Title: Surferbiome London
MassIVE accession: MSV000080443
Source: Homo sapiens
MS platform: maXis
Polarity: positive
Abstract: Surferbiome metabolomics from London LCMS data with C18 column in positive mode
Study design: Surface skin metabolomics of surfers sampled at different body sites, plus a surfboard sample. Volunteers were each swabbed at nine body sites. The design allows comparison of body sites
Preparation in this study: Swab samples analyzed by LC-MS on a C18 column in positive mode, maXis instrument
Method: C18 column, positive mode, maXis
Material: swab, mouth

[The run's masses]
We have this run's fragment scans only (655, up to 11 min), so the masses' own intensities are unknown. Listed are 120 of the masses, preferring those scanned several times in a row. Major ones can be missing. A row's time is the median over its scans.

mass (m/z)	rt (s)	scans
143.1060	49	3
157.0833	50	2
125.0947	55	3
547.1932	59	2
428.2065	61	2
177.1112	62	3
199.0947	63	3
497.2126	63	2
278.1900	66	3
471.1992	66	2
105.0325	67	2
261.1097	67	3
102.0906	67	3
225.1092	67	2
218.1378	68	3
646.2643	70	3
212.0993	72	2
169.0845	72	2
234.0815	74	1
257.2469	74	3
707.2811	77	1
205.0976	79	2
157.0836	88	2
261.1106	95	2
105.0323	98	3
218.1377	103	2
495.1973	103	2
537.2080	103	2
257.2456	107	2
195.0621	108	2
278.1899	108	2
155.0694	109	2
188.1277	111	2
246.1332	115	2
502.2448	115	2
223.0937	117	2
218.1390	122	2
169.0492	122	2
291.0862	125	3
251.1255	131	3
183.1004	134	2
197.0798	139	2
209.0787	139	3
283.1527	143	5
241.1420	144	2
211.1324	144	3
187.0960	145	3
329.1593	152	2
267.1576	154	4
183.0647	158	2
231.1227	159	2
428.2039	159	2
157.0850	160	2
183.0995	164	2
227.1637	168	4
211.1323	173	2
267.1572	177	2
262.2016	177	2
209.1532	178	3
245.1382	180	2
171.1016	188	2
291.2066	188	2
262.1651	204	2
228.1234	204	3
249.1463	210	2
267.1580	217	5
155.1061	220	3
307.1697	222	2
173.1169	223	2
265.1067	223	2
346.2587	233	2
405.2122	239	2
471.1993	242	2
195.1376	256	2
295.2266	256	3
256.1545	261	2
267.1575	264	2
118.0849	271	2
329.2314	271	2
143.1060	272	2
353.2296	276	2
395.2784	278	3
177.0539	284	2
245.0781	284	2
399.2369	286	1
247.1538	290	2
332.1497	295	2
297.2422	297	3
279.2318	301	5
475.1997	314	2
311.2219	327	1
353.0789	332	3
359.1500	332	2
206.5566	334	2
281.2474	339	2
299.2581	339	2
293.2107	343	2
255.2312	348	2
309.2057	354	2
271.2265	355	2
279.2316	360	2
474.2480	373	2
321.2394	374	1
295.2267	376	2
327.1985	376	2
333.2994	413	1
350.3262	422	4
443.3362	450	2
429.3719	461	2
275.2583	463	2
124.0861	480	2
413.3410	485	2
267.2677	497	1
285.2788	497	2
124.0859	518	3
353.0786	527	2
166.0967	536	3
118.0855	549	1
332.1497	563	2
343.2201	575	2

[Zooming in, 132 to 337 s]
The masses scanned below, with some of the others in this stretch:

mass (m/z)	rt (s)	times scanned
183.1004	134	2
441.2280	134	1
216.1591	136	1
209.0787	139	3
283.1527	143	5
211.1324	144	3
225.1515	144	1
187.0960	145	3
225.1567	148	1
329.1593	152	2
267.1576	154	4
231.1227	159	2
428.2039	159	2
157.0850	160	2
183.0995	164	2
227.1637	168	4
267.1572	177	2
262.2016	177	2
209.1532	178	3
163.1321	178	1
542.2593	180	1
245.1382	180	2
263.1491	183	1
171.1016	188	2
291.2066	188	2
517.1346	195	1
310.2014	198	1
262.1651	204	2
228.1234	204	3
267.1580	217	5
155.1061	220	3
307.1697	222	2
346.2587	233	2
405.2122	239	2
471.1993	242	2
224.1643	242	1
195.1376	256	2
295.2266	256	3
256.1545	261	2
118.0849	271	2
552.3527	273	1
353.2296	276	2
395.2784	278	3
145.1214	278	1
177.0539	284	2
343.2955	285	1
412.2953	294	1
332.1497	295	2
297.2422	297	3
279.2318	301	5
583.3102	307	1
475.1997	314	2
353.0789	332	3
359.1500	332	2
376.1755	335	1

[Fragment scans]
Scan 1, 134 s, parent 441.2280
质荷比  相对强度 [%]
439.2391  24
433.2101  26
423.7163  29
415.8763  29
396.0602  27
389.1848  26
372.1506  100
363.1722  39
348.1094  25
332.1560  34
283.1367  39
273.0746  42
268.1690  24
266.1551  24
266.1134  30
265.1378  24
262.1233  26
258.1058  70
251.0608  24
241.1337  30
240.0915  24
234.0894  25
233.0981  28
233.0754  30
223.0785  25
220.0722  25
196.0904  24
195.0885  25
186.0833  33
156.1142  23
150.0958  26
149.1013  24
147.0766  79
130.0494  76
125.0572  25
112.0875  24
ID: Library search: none. Formula: undetermined. Fragments with one fitting formula: 130.0494 C5H8NO3+.

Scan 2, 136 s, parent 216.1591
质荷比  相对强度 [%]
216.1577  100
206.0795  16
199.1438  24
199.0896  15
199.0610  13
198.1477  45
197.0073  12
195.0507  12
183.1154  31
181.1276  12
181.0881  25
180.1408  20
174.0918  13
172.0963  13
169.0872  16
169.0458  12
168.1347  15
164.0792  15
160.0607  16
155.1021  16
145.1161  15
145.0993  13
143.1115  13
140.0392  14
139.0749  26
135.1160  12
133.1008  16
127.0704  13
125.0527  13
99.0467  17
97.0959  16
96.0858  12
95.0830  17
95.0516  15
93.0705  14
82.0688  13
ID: Tentative composition C11H22NO3+. Much of the strong signal is not assigned to this ion.

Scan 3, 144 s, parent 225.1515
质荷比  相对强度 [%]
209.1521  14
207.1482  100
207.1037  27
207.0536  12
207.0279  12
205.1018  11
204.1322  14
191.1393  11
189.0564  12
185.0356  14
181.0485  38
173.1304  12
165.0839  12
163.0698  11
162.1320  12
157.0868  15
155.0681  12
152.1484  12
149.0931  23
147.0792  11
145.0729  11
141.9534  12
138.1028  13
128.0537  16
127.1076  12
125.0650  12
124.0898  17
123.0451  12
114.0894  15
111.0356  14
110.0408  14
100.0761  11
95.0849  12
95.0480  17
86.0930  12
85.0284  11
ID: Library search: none. Formula: undetermined.

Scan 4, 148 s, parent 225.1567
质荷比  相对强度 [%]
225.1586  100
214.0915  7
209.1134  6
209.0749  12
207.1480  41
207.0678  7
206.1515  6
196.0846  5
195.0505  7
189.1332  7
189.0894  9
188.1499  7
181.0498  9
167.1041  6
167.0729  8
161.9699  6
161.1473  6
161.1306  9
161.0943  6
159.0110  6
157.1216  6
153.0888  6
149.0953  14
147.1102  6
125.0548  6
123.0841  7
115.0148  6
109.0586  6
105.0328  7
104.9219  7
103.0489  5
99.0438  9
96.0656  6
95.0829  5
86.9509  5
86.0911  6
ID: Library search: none. Formula: undetermined. Fragments with one fitting formula: 103.0489 C3H7N2O2+.

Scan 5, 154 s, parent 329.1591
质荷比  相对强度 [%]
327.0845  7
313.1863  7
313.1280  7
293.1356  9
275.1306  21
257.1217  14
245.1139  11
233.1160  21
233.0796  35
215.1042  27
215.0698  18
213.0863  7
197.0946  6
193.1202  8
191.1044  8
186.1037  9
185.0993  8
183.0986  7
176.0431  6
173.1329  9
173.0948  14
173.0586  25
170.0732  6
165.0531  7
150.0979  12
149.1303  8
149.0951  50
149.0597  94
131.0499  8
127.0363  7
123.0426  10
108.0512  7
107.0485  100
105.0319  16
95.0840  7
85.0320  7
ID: Likely formula C16H24O7 ([M+H]+, ion C16H25O7+). Confidence 0.93.
Peaks: m/z 107.0485 C7H7O+; m/z 123.0426 C7H7O2+; m/z 149.0597 C9H9O2+ loss of C7H16O5; m/z 149.0951 C10H13O+ loss of C6H12O6; m/z 165.0531 C9H9O3+ loss of C7H16O4; m/z 173.0586 C11H9O2+; m/z 173.0948 C12H13O+; m/z 197.0946 C14H13O+; m/z 215.0698 C13H11O3+; m/z 233.0796 C13H13O4+; m/z 233.1160 C14H17O3+; m/z 293.1356 C16H21O5+ loss of 2 H2O; m/z 313.1280 C15H21O7+ loss of CH4
Structure candidates for C16H24O7 [M+H]+, most likely first: Rhododendrin, CC(CCc1ccc(O)cc1)OC1OC(CO)C(O)C(O)C1O 0.47; CC(O)CCc1ccc(OC2OC(CO)C(O)C(O)C2O)cc1 0.10; not listed 0.43

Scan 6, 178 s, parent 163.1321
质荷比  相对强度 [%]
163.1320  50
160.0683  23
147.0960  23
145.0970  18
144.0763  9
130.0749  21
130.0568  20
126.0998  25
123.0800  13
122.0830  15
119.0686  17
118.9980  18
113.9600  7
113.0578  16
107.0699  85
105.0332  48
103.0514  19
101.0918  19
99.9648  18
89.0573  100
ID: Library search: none. Formula: undetermined. Neutral losses: C4H8 to 107.0699. Fragments with one fitting formula: 107.0699 C4H11O3+.

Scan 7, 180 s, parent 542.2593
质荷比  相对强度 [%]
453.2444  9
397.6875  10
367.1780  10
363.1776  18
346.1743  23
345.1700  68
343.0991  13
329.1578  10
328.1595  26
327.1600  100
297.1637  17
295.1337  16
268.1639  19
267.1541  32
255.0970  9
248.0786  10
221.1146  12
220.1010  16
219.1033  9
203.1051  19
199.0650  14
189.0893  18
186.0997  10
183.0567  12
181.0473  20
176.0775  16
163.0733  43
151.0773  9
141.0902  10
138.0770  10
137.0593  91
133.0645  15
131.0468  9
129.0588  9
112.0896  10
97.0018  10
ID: The ion is C26H40NO11+. Confidence 0.99. Likely class: Lignan glycosides.
Peaks: m/z 133.0645 C9H9O+; m/z 137.0593 C8H9O2+; m/z 141.0902 C8H13O2+; m/z 189.0893 C12H13O2+; m/z 203.1051 C13H15O2+; m/z 295.1337 C22H17N+•; m/z 297.1637 C23H21+; m/z 328.1595 C12H26NO9+; m/z 329.1578 C16H25O7+; m/z 343.0991 C15H19O9+ loss of C11H21NO2; m/z 345.1700 C20H25O5+ loss of C6H15NO6; m/z 363.1776 C20H27O6+ loss of C6H13NO5; m/z 453.2444 C24H37O8+ loss of C2H3NO3

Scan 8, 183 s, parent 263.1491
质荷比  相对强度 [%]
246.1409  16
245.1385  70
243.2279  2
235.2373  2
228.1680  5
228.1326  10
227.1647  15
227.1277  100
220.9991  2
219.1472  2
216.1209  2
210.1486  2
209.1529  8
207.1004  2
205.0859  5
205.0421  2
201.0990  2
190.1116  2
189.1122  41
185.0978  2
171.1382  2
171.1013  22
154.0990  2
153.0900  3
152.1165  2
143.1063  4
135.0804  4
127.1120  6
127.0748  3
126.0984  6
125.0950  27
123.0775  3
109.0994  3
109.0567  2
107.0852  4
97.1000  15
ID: Likely formula C12H22O6 ([M+H]+, ion C12H23O6+). Confidence 0.98.
Peaks: m/z 97.1000 C7H13+ loss of C5H10O6; m/z 107.0852 C8H11+; m/z 125.0950 C8H13O+ loss of C4H10O5; m/z 127.1120 C8H15O+ loss of C4H8O5; m/z 143.1063 C8H15O2+ loss of C4H8O4; m/z 171.1013 C9H15O3+ loss of C3H8O3; m/z 189.1122 C9H17O4+ loss of C3H6O2; m/z 227.1277 C12H19O4+ loss of 2 H2O; m/z 245.1385 C12H21O5+ loss of H2O

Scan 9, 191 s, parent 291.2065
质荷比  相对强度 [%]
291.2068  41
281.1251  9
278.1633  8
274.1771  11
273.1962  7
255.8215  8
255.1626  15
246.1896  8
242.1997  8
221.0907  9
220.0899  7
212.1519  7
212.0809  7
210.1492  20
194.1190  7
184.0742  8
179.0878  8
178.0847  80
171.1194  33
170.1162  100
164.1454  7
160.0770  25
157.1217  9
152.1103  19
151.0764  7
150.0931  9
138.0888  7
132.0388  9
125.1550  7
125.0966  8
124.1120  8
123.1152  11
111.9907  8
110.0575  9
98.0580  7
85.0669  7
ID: Likely formula C17H26N2O2 ([M+H]+, ion C17H27N2O2+). Confidence 0.80.
Peaks: m/z 124.1120 C8H14N+ loss of C9H13NO2; m/z 125.0966 C8H13O+ loss of C9H14N2O; m/z 157.1217 C9H17O2+ loss of C8H10N2; m/z 170.1162 C9H16NO2+ loss of C8H11N; m/z 178.0847 C10H12NO2+ loss of C7H15N; m/z 210.1492 C12H20NO2+ loss of C5H7N; m/z 273.1962 C17H25N2O+ loss of H2O; m/z 291.2068 C17H27N2O2+ (precursor)

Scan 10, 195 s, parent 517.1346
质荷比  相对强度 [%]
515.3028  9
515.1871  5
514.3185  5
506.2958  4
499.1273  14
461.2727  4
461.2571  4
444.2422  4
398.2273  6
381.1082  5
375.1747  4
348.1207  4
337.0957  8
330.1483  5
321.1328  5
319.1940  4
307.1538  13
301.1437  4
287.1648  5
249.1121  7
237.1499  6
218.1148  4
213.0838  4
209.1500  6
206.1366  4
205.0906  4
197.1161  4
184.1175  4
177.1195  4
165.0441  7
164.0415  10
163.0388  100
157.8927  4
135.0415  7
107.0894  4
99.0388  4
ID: Likely formula C25H24O12 ([M+H]+, ion C25H25O12+). Confidence 0.80.
Peaks: m/z 163.0388 C9H7O3+; m/z 197.1161 C11H17O3+; m/z 249.1121 C14H17O4+; m/z 301.1437 C18H21O4+; m/z 321.1328 C17H21O6+ loss of C8H4O6
Structure candidates for C25H24O12 [M+H]+, most likely first: Isochlorogenic acid A, O=C(C=Cc1ccc(O)c(O)c1)OC1CC(O)(C(=O)O)CC(OC(=O)C=Cc2ccc(O)c(O)c2)C1O 0.23; 3,4-di-O-caffeoylquinic acid, O=C(C=Cc1ccc(O)c(O)c1)OC1CC(O)(C(=O)O)CC(O)C1OC(=O)C=Cc1ccc(O)c(O)c1 0.10; Cynarin, O=C(C=Cc1ccc(O)c(O)c1)OC1CC(OC(=O)C=Cc2ccc(O)c(O)c2)(C(=O)O)CC(O)C1O 0.07; O=C(C=Cc1ccc(O)c(O)c1)OC1CCC(OC(=O)C=Cc2ccc(O)c(O)c2)(C(=O)O)C(O)C1O 0.03; not listed 0.57

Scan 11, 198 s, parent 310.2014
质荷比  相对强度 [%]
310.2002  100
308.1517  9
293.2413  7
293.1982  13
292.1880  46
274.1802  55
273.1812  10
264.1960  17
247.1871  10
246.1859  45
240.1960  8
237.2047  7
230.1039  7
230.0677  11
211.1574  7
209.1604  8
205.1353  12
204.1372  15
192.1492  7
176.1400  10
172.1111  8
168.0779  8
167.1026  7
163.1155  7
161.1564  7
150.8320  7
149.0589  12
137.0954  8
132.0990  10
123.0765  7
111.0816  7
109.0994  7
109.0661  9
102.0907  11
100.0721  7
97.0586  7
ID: The ion is C17H28NO4+.

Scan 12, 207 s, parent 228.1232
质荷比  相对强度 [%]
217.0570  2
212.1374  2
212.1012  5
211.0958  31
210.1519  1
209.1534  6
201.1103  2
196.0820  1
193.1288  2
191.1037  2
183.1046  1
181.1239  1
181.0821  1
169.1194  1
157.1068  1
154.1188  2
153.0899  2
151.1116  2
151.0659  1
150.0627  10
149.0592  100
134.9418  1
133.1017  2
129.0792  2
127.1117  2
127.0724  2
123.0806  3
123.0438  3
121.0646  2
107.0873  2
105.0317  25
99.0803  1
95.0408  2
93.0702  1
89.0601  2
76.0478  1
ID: Likely formula C11H14O4 ([M+NH4]+, ion C11H18NO4+). Confidence 0.97.
Peaks: m/z 149.0592 C9H9O2+; m/z 211.0958 C11H15O4+ loss of NH3
Structure candidates for C11H14O4 [M+NH4]+, most likely first: 2-(2-Hydroxyethoxy)ethyl benzoate, O=C(OCCOCCO)c1ccccc1 0.50; not listed 0.50

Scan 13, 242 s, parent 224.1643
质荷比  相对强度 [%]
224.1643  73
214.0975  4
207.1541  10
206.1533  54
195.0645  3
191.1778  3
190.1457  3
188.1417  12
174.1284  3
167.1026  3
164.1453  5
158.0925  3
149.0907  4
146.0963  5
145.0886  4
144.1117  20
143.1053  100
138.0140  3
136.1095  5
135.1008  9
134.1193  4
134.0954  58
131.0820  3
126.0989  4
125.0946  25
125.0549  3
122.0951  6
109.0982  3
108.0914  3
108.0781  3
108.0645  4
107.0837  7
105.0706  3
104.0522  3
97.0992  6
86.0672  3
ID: Likely formula C13H21NO2 ([M+H]+, ion C13H22NO2+). Confidence 0.94.
Peaks: m/z 122.0951 C8H12N+ loss of C5H10O2; m/z 134.0954 C9H12N+ loss of C4H10O2; m/z 143.1053 C8H15O2+ loss of C5H7N; m/z 146.0963 C10H12N+; m/z 188.1417 C13H18N+ loss of 2 H2O; m/z 206.1533 C13H20NO+ loss of H2O; m/z 224.1643 C13H22NO2+ (precursor)

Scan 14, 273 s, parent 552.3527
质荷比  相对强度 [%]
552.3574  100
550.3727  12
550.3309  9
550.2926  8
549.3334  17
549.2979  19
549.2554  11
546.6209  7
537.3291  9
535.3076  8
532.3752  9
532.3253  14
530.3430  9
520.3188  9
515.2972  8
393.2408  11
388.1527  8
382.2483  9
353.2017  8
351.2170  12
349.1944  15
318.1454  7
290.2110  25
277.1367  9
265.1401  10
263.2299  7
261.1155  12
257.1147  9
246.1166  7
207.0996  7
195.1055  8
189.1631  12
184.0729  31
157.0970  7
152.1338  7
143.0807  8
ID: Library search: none. Formula: undetermined. Fragments with one fitting formula: 143.0807 C6H11N2O2+.

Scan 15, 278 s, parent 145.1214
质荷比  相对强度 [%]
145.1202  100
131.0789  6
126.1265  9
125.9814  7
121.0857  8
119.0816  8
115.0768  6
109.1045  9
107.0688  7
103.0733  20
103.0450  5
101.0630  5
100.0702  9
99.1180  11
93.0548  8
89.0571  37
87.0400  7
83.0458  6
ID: The ion is C8H17O2+. A better scan would help confirm this.

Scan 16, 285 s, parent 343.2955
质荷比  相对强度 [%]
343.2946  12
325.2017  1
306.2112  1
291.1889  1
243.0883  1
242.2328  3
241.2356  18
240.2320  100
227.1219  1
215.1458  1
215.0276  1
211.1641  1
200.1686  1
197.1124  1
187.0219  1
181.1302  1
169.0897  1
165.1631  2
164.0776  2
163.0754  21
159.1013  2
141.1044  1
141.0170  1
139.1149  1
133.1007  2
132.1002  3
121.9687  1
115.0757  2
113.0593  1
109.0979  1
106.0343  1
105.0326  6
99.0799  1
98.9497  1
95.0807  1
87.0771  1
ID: The ion is C19H39N2O3+. Confidence 1.00.
Peaks: m/z 105.0326 C7H5O+; m/z 163.0754 C10H11O2+; m/z 240.2320 C15H30NO+ loss of C4H9NO2; m/z 343.2946 C19H39N2O3+ (precursor)

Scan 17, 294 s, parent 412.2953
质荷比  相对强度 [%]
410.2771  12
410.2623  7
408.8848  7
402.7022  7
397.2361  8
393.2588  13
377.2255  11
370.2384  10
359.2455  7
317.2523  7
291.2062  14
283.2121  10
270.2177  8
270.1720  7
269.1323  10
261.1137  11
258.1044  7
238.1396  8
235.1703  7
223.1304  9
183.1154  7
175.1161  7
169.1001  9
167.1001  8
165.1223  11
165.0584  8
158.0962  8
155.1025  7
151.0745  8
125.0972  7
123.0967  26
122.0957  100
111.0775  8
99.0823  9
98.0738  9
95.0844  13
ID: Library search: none. Formula: undetermined. Fragments with one fitting formula: 169.1001 C13H13+, 165.1223 C6H17N2O3+, 158.0962 C11H12N+, 122.0957 C8H12N+, 95.0844 C7H11+.

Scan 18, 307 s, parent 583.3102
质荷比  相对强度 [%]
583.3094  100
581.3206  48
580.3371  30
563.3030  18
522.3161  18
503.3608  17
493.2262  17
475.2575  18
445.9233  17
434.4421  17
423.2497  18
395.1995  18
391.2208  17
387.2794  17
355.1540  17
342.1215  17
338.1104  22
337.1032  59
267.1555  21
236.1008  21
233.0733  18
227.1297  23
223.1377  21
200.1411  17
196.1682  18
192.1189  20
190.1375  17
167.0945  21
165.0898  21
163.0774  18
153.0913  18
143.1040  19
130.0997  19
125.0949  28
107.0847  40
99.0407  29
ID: Tentative composition C28H48NaO11+. Another ion of the same compound would help confirm this.

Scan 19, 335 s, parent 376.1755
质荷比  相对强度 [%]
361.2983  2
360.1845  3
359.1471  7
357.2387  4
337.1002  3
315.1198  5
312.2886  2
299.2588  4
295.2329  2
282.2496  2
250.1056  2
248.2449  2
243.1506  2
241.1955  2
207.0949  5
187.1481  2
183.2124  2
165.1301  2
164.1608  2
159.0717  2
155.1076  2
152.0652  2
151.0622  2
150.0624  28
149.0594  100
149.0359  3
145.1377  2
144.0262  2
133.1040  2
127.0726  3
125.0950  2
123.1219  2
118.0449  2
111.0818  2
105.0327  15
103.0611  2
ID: The ion is C20H26NO6+. Another ion of the same compound would help confirm this. Confidence 0.90.
Peaks: m/z 105.0327 C7H5O+; m/z 149.0594 C9H9O2+; m/z 315.1198 C18H19O5+ loss of C2H7NO; m/z 359.1471 C20H23O6+ loss of NH3

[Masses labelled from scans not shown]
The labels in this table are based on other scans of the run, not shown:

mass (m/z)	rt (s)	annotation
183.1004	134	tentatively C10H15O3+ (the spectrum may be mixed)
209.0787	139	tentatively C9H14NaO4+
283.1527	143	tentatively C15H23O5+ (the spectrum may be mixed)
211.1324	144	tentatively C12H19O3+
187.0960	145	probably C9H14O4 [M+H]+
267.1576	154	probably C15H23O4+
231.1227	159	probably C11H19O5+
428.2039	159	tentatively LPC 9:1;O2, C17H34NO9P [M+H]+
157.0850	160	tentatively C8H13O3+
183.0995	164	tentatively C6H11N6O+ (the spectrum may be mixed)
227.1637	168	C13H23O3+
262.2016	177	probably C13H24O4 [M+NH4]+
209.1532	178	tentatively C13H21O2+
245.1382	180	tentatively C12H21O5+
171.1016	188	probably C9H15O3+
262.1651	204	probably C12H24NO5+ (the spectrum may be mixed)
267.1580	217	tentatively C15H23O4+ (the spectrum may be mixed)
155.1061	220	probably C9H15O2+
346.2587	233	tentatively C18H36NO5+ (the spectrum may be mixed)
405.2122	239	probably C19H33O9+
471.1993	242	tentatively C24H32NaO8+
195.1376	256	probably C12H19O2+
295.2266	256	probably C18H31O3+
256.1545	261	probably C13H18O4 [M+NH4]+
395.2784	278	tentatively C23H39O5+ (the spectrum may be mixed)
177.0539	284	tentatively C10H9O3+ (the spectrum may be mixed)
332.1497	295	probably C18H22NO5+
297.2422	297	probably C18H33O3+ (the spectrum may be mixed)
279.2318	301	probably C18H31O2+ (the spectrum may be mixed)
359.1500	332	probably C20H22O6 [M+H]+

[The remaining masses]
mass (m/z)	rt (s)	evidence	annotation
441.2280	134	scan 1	unknown
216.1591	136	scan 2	tentatively C11H22NO3+ (the spectrum may be mixed)
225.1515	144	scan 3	unknown
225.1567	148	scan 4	unknown
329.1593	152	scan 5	probably C16H24O7 [M+H]+
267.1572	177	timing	probably [M+Na]+ of the molecule that gives 262.2016 (C13H24O4)
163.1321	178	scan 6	unknown
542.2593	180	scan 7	C26H40NO11+
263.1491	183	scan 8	probably C12H22O6 [M+H]+
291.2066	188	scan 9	probably C17H26N2O2 [M+H]+
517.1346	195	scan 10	probably C25H24O12 [M+H]+
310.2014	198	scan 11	probably C17H28NO4+
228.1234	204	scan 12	probably C11H14O4 [M+NH4]+
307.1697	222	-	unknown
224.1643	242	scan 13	probably C13H21NO2 [M+H]+
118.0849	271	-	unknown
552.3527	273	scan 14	unknown
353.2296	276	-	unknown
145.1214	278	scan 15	probably C8H17O2+
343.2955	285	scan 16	C19H39N2O3+
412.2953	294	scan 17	unknown
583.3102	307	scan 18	tentatively C28H48NaO11+
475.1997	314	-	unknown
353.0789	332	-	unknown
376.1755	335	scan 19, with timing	probably [M+NH4]+ of the molecule that gives 359.1500 (C20H22O6)

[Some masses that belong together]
- At 177 s, 2 masses probably come from one molecule, C13H24O4: 262.2016 [M+NH4]+ and 267.1572 [M+Na]+.
- At 332 s, 2 masses probably come from one molecule, C20H22O6: 359.1500 [M+H]+ and 376.1755 [M+NH4]+.